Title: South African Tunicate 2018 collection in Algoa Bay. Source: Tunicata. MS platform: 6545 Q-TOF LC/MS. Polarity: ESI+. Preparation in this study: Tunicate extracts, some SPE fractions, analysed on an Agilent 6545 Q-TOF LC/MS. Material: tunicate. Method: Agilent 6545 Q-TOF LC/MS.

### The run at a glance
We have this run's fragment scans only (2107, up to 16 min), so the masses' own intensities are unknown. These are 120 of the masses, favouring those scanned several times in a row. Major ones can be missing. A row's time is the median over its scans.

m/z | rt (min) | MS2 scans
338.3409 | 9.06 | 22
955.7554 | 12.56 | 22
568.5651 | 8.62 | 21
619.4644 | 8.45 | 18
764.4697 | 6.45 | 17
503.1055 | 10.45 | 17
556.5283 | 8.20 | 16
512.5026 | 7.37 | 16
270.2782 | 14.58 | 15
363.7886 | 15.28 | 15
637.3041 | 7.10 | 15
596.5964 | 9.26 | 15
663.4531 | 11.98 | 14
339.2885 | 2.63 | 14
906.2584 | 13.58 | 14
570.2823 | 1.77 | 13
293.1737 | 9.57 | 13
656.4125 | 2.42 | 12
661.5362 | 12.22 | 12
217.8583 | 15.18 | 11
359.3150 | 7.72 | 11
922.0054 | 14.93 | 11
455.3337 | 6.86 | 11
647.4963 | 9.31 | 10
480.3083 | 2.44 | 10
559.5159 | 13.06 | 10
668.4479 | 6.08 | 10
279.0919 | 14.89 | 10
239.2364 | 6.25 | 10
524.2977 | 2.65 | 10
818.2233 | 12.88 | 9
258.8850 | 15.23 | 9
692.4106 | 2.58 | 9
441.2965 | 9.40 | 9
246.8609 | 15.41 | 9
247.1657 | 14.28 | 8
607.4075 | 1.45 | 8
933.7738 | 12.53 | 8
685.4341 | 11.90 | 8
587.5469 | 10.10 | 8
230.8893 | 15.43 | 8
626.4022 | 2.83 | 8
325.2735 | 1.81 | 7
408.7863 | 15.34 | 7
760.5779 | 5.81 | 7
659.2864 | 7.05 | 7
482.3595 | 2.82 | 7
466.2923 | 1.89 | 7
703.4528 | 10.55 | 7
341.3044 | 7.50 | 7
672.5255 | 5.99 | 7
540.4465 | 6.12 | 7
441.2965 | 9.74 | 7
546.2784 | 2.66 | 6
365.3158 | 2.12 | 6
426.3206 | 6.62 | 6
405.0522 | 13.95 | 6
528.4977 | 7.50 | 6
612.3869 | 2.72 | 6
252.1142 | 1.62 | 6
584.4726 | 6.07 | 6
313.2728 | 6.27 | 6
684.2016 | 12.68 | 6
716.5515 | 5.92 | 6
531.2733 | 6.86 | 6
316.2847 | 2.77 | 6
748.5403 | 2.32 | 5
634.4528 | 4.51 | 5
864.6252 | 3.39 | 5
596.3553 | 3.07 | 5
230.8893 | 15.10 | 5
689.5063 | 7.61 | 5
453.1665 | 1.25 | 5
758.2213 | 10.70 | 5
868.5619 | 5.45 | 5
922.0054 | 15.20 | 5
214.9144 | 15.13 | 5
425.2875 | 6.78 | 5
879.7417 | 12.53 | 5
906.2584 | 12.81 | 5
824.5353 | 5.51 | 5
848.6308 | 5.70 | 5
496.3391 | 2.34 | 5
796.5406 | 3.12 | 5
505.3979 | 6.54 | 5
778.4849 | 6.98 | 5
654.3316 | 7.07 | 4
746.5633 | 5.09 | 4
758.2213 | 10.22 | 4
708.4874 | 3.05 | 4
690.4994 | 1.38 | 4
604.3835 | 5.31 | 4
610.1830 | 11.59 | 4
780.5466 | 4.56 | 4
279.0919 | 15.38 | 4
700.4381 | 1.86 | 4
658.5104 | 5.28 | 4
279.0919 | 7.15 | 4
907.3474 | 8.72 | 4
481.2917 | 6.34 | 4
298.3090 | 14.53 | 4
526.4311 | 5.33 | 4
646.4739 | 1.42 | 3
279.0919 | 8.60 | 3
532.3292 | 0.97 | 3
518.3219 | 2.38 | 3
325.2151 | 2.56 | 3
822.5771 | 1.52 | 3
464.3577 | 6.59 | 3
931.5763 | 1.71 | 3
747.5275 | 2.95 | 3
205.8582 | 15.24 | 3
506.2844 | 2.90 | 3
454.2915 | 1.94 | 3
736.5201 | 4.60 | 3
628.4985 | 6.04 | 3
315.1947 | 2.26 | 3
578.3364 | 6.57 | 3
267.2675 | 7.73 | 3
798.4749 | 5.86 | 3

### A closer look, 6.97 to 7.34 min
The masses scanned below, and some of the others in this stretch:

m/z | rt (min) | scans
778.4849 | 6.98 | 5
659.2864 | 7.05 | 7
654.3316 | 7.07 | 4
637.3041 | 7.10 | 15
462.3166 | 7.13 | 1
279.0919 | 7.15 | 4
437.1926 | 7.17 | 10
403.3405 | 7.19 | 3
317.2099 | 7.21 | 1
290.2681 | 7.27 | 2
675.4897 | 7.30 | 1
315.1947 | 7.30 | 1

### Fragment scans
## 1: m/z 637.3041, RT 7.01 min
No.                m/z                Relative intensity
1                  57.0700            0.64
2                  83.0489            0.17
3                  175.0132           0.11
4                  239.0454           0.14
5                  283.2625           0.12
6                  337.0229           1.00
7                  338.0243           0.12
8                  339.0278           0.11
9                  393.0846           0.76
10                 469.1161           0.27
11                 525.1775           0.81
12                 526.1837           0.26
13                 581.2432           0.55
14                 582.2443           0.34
Ion formula probably C33H51O8P2+. (p = 0.80).
Annotated peaks:
- 57.0700 = C4H9+
- 83.0489 = C5H7O+
- 283.2625 = C18H35O2+
- 337.0229 = C11H15O8P2+
- 393.0846 = C15H23O8P2+
- 469.1161 = C21H27O8P2+ loss of C12H24
- 525.1775 = C25H35O8P2+ loss of C8H16
- 581.2432 = C29H43O8P2+ loss of C4H8

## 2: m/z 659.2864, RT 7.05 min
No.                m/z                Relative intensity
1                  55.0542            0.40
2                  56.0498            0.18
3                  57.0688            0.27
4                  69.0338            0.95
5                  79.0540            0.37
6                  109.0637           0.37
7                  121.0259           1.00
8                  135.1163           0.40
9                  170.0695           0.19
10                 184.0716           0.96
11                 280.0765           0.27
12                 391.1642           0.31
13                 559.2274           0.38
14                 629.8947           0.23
Small ions: 135.1163 C10H15+, 79.0540 C6H7+, 69.0338 C4H5O+, 56.0498 C3H6N+, 55.0542 C4H7+. No formula scored well. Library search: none.

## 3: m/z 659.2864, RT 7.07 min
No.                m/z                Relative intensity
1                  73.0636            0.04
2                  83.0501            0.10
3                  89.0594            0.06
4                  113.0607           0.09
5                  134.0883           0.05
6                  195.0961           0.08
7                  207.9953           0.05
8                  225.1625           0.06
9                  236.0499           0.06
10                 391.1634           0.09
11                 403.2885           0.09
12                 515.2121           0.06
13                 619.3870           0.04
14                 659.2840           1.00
C33H50NaO8P2+; most likely C33H50O8P2 as [M+Na]+. No structure assigned. Another ion of the same compound would help confirm this. (p = 0.70).
Annotated peaks:
- 83.0501 = C5H7O+
- 515.2121 = C28H37O5P2+
- 659.2840 = precursor

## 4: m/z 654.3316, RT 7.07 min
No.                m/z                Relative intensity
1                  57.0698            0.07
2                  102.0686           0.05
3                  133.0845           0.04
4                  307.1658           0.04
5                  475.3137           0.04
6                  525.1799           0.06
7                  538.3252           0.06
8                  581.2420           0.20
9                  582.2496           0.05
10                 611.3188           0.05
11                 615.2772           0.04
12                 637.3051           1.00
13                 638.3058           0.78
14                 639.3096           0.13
Appears at about the same time as scan 3, and together they fit one molecule, C33H50O8P2, as [M+Na]+ there and [M+NH4]+ here. The ion is then C33H54NO8P2+.
Chance of each structure for C33H50O8P2 [M+NH4]+:
- CC(C)(C)c1ccc(OP2(=O)OCC3(CO2)COP(=O)(Oc2ccc(C(C)(C)C)cc2C(C)(C)C)OC3)c(C(C)(C)C)c1, p=29%
- not listed, p=71%
Annotated peaks:
- 57.0698 = C4H9+
- 307.1658 = C14H28O5P+
- 525.1799 = C25H35O8P2+ loss of C8H19N
- 581.2420 = C29H43O8P2+ loss of C4H11N
- 637.3051 = C33H51O8P2+ loss of NH3

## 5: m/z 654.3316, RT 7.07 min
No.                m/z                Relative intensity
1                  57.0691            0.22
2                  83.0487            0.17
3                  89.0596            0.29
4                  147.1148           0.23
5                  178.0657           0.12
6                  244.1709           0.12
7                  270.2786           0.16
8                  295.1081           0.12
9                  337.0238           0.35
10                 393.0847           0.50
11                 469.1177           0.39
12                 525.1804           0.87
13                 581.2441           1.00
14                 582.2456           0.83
Appears at about the same time as scan 3, and together they fit one molecule, C33H50O8P2, as [M+Na]+ there and [M+NH4]+ here. That would make the ion C33H54NO8P2+.
Chance of each structure for C33H50O8P2 [M+NH4]+:
- CC(C)(C)c1ccc(OP2(=O)OCC3(CO2)COP(=O)(Oc2ccc(C(C)(C)C)cc2C(C)(C)C)OC3)c(C(C)(C)C)c1, p=46%
- not listed, p=54%
Annotated peaks:
- 57.0691 = C4H9+
- 83.0487 = C5H7O+
- 178.0657 = C13H8N+
- 270.2786 = C17H36NO+
- 337.0238 = C11H15O8P2+
- 393.0847 = C15H23O8P2+
- 469.1177 = C21H27O8P2+ loss of C12H27N
- 525.1804 = C25H35O8P2+ loss of C8H19N
- 581.2441 = C29H43O8P2+ loss of C4H11N

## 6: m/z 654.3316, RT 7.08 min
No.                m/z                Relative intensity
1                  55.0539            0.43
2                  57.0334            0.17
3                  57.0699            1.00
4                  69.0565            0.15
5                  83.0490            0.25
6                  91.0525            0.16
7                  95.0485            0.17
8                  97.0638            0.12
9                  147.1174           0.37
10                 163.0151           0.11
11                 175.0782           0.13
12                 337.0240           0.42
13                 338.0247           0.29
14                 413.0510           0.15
Comes out with scan 3, and the two masses fit one molecule, C33H50O8P2, as [M+Na]+ there and [M+NH4]+ here. The ion is then C33H54NO8P2+.
Chance of each structure for C33H50O8P2 [M+NH4]+:
- CC(C)(C)c1ccc(OP2(=O)OCC3(CO2)COP(=O)(Oc2ccc(C(C)(C)C)cc2C(C)(C)C)OC3)c(C(C)(C)C)c1, p=41%
- not listed, p=59%
Annotated peaks:
- 55.0539 = C4H7+
- 57.0334 = C3H5O+
- 57.0699 = C4H9+
- 83.0490 = C5H7O+
- 95.0485 = C6H7O+
- 97.0638 = C6H9O+
- 147.1174 = C11H15+
- 163.0151 = C5H8O4P+

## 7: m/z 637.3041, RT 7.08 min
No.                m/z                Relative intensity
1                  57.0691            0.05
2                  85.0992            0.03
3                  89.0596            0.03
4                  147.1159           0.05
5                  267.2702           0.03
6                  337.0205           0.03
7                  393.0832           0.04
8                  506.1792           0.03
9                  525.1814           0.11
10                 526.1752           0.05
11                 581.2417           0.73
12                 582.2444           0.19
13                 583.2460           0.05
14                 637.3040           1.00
Appears at about the same time as scan 3, and together they fit one molecule, C33H50O8P2, as [M+Na]+ there and [M+H]+ here. From this scan alone: Ion formula probably C23H46N6NaO13+. This scan alone may not settle the call. (p = 0.84).
Annotated peaks:
- 57.0691 = C4H9+
- 89.0596 = C4H9O2+
- 147.1159 = C11H15+
- 581.2417 = C19H38N6NaO13+ loss of C4H8
- 637.3040 = precursor

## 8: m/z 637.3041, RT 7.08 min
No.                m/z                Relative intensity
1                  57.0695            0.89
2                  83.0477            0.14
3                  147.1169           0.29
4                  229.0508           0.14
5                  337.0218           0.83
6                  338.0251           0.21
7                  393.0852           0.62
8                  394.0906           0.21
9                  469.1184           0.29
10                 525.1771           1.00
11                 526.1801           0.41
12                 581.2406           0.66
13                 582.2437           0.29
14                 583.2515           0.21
Elutes with scan 3, and together they fit one molecule, C33H50O8P2, as [M+Na]+ there and [M+H]+ here. That would make the ion C33H51O8P2+.
Annotated peaks:
- 57.0695 = C4H9+
- 147.1169 = C11H15+
- 393.0852 = C15H23O8P2+
- 469.1184 = C21H27O8P2+ loss of C12H24
- 525.1771 = C25H35O8P2+ loss of C8H16
- 581.2406 = C29H43O8P2+ loss of C4H8

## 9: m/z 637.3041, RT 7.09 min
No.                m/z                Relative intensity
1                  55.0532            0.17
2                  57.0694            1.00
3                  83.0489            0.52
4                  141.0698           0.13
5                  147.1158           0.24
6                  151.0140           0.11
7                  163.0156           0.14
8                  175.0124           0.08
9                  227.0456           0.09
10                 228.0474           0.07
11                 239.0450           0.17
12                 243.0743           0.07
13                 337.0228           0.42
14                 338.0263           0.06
Elutes with scan 3, and the two masses fit one molecule, C33H50O8P2, as [M+Na]+ there and [M+H]+ here. Going by this scan only: Tentatively Neomycin, NCC1OC(OC2C(CO)OC(OC3C(O)C(N)CC(N)C3OC3OC(CN)C(O)C(O)C3N)C2O)C(N)C(O)C1O or a related isomer (C23H46N6O13, [M+Na]+). This scan alone may not settle the call. (p = 0.53).
Annotated peaks:
- 55.0532 = C4H7+
- 57.0694 = C4H9+
- 83.0489 = C5H7O+
- 141.0698 = C11H9+
- 147.1158 = C11H15+
- 239.0450 = C13H7N2O3+

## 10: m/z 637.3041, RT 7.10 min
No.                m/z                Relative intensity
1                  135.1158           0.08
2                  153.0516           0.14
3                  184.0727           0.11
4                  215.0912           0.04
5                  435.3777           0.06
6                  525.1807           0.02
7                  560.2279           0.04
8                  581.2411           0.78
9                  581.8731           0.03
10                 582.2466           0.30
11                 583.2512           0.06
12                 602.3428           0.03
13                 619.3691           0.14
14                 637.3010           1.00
Appears at about the same time as scan 3, and the two masses fit one molecule, C33H50O8P2, as [M+Na]+ there and [M+H]+ here. From this scan alone: Ion formula probably C23H46N6NaO13+. This scan alone may not settle the call. (p = 0.83).
Annotated peaks:
- 135.1158 = C10H15+
- 581.2411 = C19H38N6NaO13+ loss of C4H8
- 637.3010 = precursor

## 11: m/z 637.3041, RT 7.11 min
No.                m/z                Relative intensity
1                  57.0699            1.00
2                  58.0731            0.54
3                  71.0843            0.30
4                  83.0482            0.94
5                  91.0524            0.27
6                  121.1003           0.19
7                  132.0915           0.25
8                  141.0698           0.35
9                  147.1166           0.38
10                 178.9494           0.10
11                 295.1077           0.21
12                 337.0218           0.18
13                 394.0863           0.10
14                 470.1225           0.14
Comes out with scan 3, and the two masses fit one molecule, C33H50O8P2, as [M+Na]+ there and [M+H]+ here. From this scan alone: Tentatively Neomycin, NCC1OC(OC2C(CO)OC(OC3C(O)C(N)CC(N)C3OC3OC(CN)C(O)C(O)C3N)C2O)C(N)C(O)C1O or a related isomer (C23H46N6O13, [M+Na]+). (p = 0.57).
Annotated peaks:
- 57.0699 = C4H9+
- 83.0482 = C5H7O+
- 121.1003 = C9H13+
- 141.0698 = C11H9+
- 147.1166 = C11H15+

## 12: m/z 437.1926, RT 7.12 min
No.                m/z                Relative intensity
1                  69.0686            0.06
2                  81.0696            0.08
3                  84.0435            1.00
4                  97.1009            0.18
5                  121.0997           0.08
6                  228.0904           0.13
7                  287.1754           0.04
Ion formula probably C24H30NaO6+. This scan alone may not settle the call. Some main peaks are unassigned, so the spectrum may be mixed.

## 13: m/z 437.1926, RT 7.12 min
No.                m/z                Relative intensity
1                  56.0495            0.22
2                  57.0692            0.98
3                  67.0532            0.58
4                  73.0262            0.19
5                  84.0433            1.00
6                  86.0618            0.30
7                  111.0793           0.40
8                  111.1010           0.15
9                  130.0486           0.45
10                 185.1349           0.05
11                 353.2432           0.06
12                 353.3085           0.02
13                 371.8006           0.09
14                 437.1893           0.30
Ion formula probably C24H30NaO6+. This scan alone may not settle the call.

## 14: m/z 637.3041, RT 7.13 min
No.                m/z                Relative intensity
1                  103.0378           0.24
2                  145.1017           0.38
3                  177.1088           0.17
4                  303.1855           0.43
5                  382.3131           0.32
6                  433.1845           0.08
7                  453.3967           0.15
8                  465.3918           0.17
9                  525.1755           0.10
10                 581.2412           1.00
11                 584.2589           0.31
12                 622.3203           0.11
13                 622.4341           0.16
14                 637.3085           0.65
Comes out with scan 3, and the two masses fit one molecule, C33H50O8P2, as [M+Na]+ there and [M+H]+ here. From this scan alone: Mass differences fit C4H8 to 581.2412. Small ions: 145.1017 C11H13+. No formula scored well. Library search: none.

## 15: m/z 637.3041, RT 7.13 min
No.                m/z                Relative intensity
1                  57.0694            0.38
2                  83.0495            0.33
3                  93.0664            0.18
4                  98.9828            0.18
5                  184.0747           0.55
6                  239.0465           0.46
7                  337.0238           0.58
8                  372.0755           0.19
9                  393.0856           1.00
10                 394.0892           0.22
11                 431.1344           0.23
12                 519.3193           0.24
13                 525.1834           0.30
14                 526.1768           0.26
Elutes with scan 3, and together they fit one molecule, C33H50O8P2, as [M+Na]+ there and [M+H]+ here. Going by this scan only: Small ions: 83.0495 C5H7O+, 57.0694 C4H9+. No formula scored well. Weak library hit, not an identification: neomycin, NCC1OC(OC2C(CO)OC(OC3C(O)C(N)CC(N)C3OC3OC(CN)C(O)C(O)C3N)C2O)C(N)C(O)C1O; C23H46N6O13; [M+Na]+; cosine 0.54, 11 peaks.

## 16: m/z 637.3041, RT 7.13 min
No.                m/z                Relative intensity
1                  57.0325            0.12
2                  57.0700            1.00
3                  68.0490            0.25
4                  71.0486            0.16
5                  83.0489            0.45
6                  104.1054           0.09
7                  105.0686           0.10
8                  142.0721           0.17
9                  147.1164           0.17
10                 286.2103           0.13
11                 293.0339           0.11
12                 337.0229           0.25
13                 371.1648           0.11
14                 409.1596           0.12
Appears at about the same time as scan 3, and the two masses fit one molecule, C33H50O8P2, as [M+Na]+ there and [M+H]+ here. From this scan alone: Tentatively Neomycin, NCC1OC(OC2C(CO)OC(OC3C(O)C(N)CC(N)C3OC3OC(CN)C(O)C(O)C3N)C2O)C(N)C(O)C1O or a related isomer (C23H46N6O13, [M+Na]+). This scan alone may not settle the call. (p = 0.56).
Annotated peaks:
- 57.0700 = C4H9+
- 68.0490 = C4H6N+
- 71.0486 = C4H7O+
- 83.0489 = C5H7O+
- 147.1164 = C11H15+
- 286.2103 = C12H29N3NaO3+
- 409.1596 = C16H27NO11+•

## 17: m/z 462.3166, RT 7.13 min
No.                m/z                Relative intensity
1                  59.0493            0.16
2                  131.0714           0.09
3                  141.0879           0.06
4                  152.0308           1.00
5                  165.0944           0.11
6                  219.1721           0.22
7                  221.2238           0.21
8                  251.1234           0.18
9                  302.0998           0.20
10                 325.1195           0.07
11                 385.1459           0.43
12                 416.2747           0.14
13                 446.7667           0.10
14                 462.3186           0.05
Mass differences fit C2H6O to 416.2747. Small ions: 59.0493 C3H7O+. No formula scored well. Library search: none.

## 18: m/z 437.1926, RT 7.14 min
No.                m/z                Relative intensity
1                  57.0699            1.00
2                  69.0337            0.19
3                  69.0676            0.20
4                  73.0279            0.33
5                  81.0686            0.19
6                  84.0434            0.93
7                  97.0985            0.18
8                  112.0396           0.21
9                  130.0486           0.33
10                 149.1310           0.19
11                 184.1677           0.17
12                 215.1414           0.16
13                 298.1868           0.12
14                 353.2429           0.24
Ion formula probably C24H30NaO6+. This scan alone may not settle the call.

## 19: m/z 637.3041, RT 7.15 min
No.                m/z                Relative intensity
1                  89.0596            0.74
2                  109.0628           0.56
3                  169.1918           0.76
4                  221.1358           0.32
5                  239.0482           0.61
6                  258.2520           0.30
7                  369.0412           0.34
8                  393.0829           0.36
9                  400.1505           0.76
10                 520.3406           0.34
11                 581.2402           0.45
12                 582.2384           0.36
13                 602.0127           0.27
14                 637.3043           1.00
Appears at about the same time as scan 3, and the two masses fit one molecule, C33H50O8P2, as [M+Na]+ there and [M+H]+ here. Going by this scan only: Ion formula probably C23H46N6NaO13+. This scan alone may not settle the call. (p = 0.79).
Annotated peaks:
- 89.0596 = C4H9O2+
- 109.0628 = C5H10NaO+
- 221.1358 = C6H17N6O3+
- 369.0412 = C10H13N2O13+
- 581.2402 = C19H38N6NaO13+ loss of C4H8
- 637.3043 = precursor

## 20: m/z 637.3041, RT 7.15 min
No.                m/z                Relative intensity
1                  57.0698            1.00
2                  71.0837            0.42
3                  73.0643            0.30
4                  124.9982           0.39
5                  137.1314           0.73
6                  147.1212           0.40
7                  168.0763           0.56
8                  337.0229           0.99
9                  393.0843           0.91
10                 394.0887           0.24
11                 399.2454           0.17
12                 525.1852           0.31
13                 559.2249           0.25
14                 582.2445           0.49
Appears at about the same time as scan 3, and the two masses fit one molecule, C33H50O8P2, as [M+Na]+ there and [M+H]+ here. Without that clue: Likely Neomycin, NCC1OC(OC2C(CO)OC(OC3C(O)C(N)CC(N)C3OC3OC(CN)C(O)C(O)C3N)C2O)C(N)C(O)C1O or a close isomer (C23H46N6O13, [M+Na]+). This scan alone may not settle the call. (p = 0.74).
Chance of each structure for C23H46N6O13 [M+Na]+:
- Neomycin, NCC1OC(OC2C(CO)OC(OC3C(O)C(N)CC(N)C3OC3OC(CN)C(O)C(O)C3N)C2O)C(N)C(O)C1O, p=40%
- NCC1OC(OC2C(CO)OC(OC3C(O)C(N)CC(N)C3OC3OC(CO)C(N)C(O)C3N)C2O)C(N)C(O)C1O, p=3%
- not listed, p=57%
Annotated peaks:
- 57.0698 = C4H9+
- 73.0643 = C4H9O+
- 124.9982 = C4HN2O3+
- 137.1314 = C10H17+
- 168.0763 = C7H10N3O2+

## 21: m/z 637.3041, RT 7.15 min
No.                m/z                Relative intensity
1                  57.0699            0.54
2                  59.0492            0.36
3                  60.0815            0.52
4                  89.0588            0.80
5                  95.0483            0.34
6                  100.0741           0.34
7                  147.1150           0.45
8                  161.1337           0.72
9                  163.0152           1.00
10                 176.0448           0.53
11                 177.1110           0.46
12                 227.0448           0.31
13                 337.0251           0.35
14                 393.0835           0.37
Appears at about the same time as scan 3, and the two masses fit one molecule, C33H50O8P2, as [M+Na]+ there and [M+H]+ here. From this scan alone: Tentatively Neomycin, NCC1OC(OC2C(CO)OC(OC3C(O)C(N)CC(N)C3OC3OC(CN)C(O)C(O)C3N)C2O)C(N)C(O)C1O or a related isomer (C23H46N6O13, [M+Na]+). This scan alone may not settle the call. (p = 0.51).
Annotated peaks:
- 57.0699 = C4H9+
- 59.0492 = C3H7O+
- 60.0815 = C3H10N+
- 89.0588 = C4H9O2+
- 95.0483 = C6H7O+
- 176.0448 = C8H6N3O2+
- 227.0448 = C12H7N2O3+

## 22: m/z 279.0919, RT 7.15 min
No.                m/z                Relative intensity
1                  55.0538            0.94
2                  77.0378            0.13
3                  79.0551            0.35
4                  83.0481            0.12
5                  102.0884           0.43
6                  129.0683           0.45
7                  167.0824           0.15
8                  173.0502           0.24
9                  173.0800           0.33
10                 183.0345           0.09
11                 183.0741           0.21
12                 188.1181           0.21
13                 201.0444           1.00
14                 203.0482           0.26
Ion formula probably C18H16OP+.

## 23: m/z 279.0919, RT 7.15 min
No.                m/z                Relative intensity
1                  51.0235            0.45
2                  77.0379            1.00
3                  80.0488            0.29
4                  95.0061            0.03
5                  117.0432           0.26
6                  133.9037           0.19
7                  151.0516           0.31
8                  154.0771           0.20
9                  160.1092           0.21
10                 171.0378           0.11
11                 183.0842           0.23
Composition C18H16OP+; not identified further. This scan alone may not settle the call.

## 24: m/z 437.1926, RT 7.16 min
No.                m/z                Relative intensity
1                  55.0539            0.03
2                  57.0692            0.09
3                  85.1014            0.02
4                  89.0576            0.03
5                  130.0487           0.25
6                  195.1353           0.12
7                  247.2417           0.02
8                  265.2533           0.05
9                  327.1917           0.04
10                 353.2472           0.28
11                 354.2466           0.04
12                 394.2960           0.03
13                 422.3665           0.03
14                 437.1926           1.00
Ion formula probably C24H30NaO6+. This scan alone may not settle the call.

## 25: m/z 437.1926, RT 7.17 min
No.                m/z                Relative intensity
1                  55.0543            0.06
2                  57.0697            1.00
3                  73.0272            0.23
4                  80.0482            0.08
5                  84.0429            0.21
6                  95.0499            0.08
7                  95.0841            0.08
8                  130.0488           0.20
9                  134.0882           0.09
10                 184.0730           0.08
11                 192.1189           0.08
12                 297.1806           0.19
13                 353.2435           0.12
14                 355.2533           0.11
Ion formula probably C24H30NaO6+. This scan alone may not settle the call.

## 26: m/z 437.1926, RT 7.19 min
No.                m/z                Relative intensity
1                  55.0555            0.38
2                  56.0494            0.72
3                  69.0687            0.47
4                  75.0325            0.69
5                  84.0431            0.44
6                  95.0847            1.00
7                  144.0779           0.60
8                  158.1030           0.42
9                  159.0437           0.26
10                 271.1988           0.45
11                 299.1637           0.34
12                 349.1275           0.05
Ion formula probably C24H30NaO6+. This scan alone may not settle the call.

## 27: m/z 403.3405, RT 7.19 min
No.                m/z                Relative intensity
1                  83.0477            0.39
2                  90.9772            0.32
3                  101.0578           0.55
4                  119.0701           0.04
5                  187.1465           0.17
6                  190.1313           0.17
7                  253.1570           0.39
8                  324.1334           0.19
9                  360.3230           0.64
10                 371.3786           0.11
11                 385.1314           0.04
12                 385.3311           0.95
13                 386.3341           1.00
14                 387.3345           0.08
Ion formula probably C23H47O5+. This scan alone may not settle the call. Some main peaks are unassigned, so the spectrum may be mixed.

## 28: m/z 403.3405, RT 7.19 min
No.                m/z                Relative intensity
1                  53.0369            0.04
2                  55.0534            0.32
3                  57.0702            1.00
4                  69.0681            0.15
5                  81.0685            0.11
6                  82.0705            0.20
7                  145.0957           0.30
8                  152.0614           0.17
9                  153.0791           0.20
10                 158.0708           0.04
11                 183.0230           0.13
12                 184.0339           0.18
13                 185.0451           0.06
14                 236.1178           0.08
Ion formula probably C23H47O5+. This scan alone may not settle the call.

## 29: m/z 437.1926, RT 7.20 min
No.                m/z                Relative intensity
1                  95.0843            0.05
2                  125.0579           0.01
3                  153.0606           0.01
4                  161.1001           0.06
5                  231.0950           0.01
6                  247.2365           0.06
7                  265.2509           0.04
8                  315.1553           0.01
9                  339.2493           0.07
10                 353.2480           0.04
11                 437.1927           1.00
Ion formula probably C24H30NaO6+. This scan alone may not settle the call.

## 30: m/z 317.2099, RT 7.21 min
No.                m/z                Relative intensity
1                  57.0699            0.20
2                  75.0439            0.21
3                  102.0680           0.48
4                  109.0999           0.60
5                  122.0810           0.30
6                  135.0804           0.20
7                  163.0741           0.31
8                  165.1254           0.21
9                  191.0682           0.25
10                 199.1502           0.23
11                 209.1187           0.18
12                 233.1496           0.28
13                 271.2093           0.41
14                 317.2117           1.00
Small ions: 75.0439 C3H7O2+, 57.0699 C4H9+. No formula scored well. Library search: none.

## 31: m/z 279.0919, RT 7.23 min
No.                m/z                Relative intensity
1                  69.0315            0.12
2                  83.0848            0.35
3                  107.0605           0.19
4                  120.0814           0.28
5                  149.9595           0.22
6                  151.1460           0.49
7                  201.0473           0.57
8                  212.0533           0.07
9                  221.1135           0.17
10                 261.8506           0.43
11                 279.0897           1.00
Small ions: 120.0814 C8H10N+, 107.0605 C6H7N2+. Commonly read as 120.0814 (phenylalanine immonium), though other structures fit. No formula scored well. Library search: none.

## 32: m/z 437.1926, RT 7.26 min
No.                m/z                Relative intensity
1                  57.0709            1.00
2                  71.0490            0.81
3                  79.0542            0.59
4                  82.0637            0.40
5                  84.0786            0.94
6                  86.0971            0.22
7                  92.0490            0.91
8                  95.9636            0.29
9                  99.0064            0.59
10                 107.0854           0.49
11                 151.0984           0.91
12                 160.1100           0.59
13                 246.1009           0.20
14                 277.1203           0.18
Small ions: 107.0854 C8H11+, 92.0490 C6H6N+, 86.0971 C5H12N+, 79.0542 C6H7+. Commonly read as 86.0971 (leucine or isoleucine immonium), though other structures fit. No formula scored well. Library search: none.

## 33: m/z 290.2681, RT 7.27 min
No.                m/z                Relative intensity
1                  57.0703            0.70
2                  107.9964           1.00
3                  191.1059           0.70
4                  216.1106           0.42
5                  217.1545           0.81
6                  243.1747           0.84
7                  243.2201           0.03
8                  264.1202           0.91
Ion formula probably C16H36NO3+. This scan alone may not settle the call. Some main peaks are unassigned, so the spectrum may be mixed.

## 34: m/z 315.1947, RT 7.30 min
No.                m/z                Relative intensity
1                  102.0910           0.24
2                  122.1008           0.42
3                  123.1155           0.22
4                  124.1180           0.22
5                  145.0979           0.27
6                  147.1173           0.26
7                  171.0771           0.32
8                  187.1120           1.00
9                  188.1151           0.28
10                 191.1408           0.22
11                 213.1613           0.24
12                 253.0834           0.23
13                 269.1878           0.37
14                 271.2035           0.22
Ion formula probably C20H27O3+. Some main peaks are unassigned, so the spectrum may be mixed.

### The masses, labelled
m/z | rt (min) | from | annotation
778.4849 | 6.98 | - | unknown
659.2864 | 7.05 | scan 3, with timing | probably C33H50O8P2 [M+Na]+, though it may just be [M+2Na-H]+ of the molecule that gives 637.3041 (likely Neomycin or an isomer)
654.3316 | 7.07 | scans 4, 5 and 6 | probably C33H50O8P2 [M+NH4]+
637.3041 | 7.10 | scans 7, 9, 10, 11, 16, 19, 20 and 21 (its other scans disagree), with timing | likely Neomycin or an isomer, C23H46N6O13 [M+Na]+, though it may just be [M+H]+ of the molecule that gives 654.3316 (C33H50O8P2)
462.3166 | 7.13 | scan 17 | unknown
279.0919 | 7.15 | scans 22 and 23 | tentatively C18H16OP+
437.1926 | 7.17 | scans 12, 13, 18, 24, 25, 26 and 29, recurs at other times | tentatively C24H30NaO6+ (the spectrum may be mixed) (perhaps background, or a peak's tail)
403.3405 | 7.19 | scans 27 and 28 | tentatively C23H47O5+ (the spectrum may be mixed)
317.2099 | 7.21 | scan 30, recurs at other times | unknown (perhaps background, or a peak's tail)
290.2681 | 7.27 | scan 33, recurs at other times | tentatively C16H36NO3+ (the spectrum may be mixed) (perhaps background, or a peak's tail)
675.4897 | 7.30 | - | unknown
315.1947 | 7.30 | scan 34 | tentatively C20H27O3+ (the spectrum may be mixed)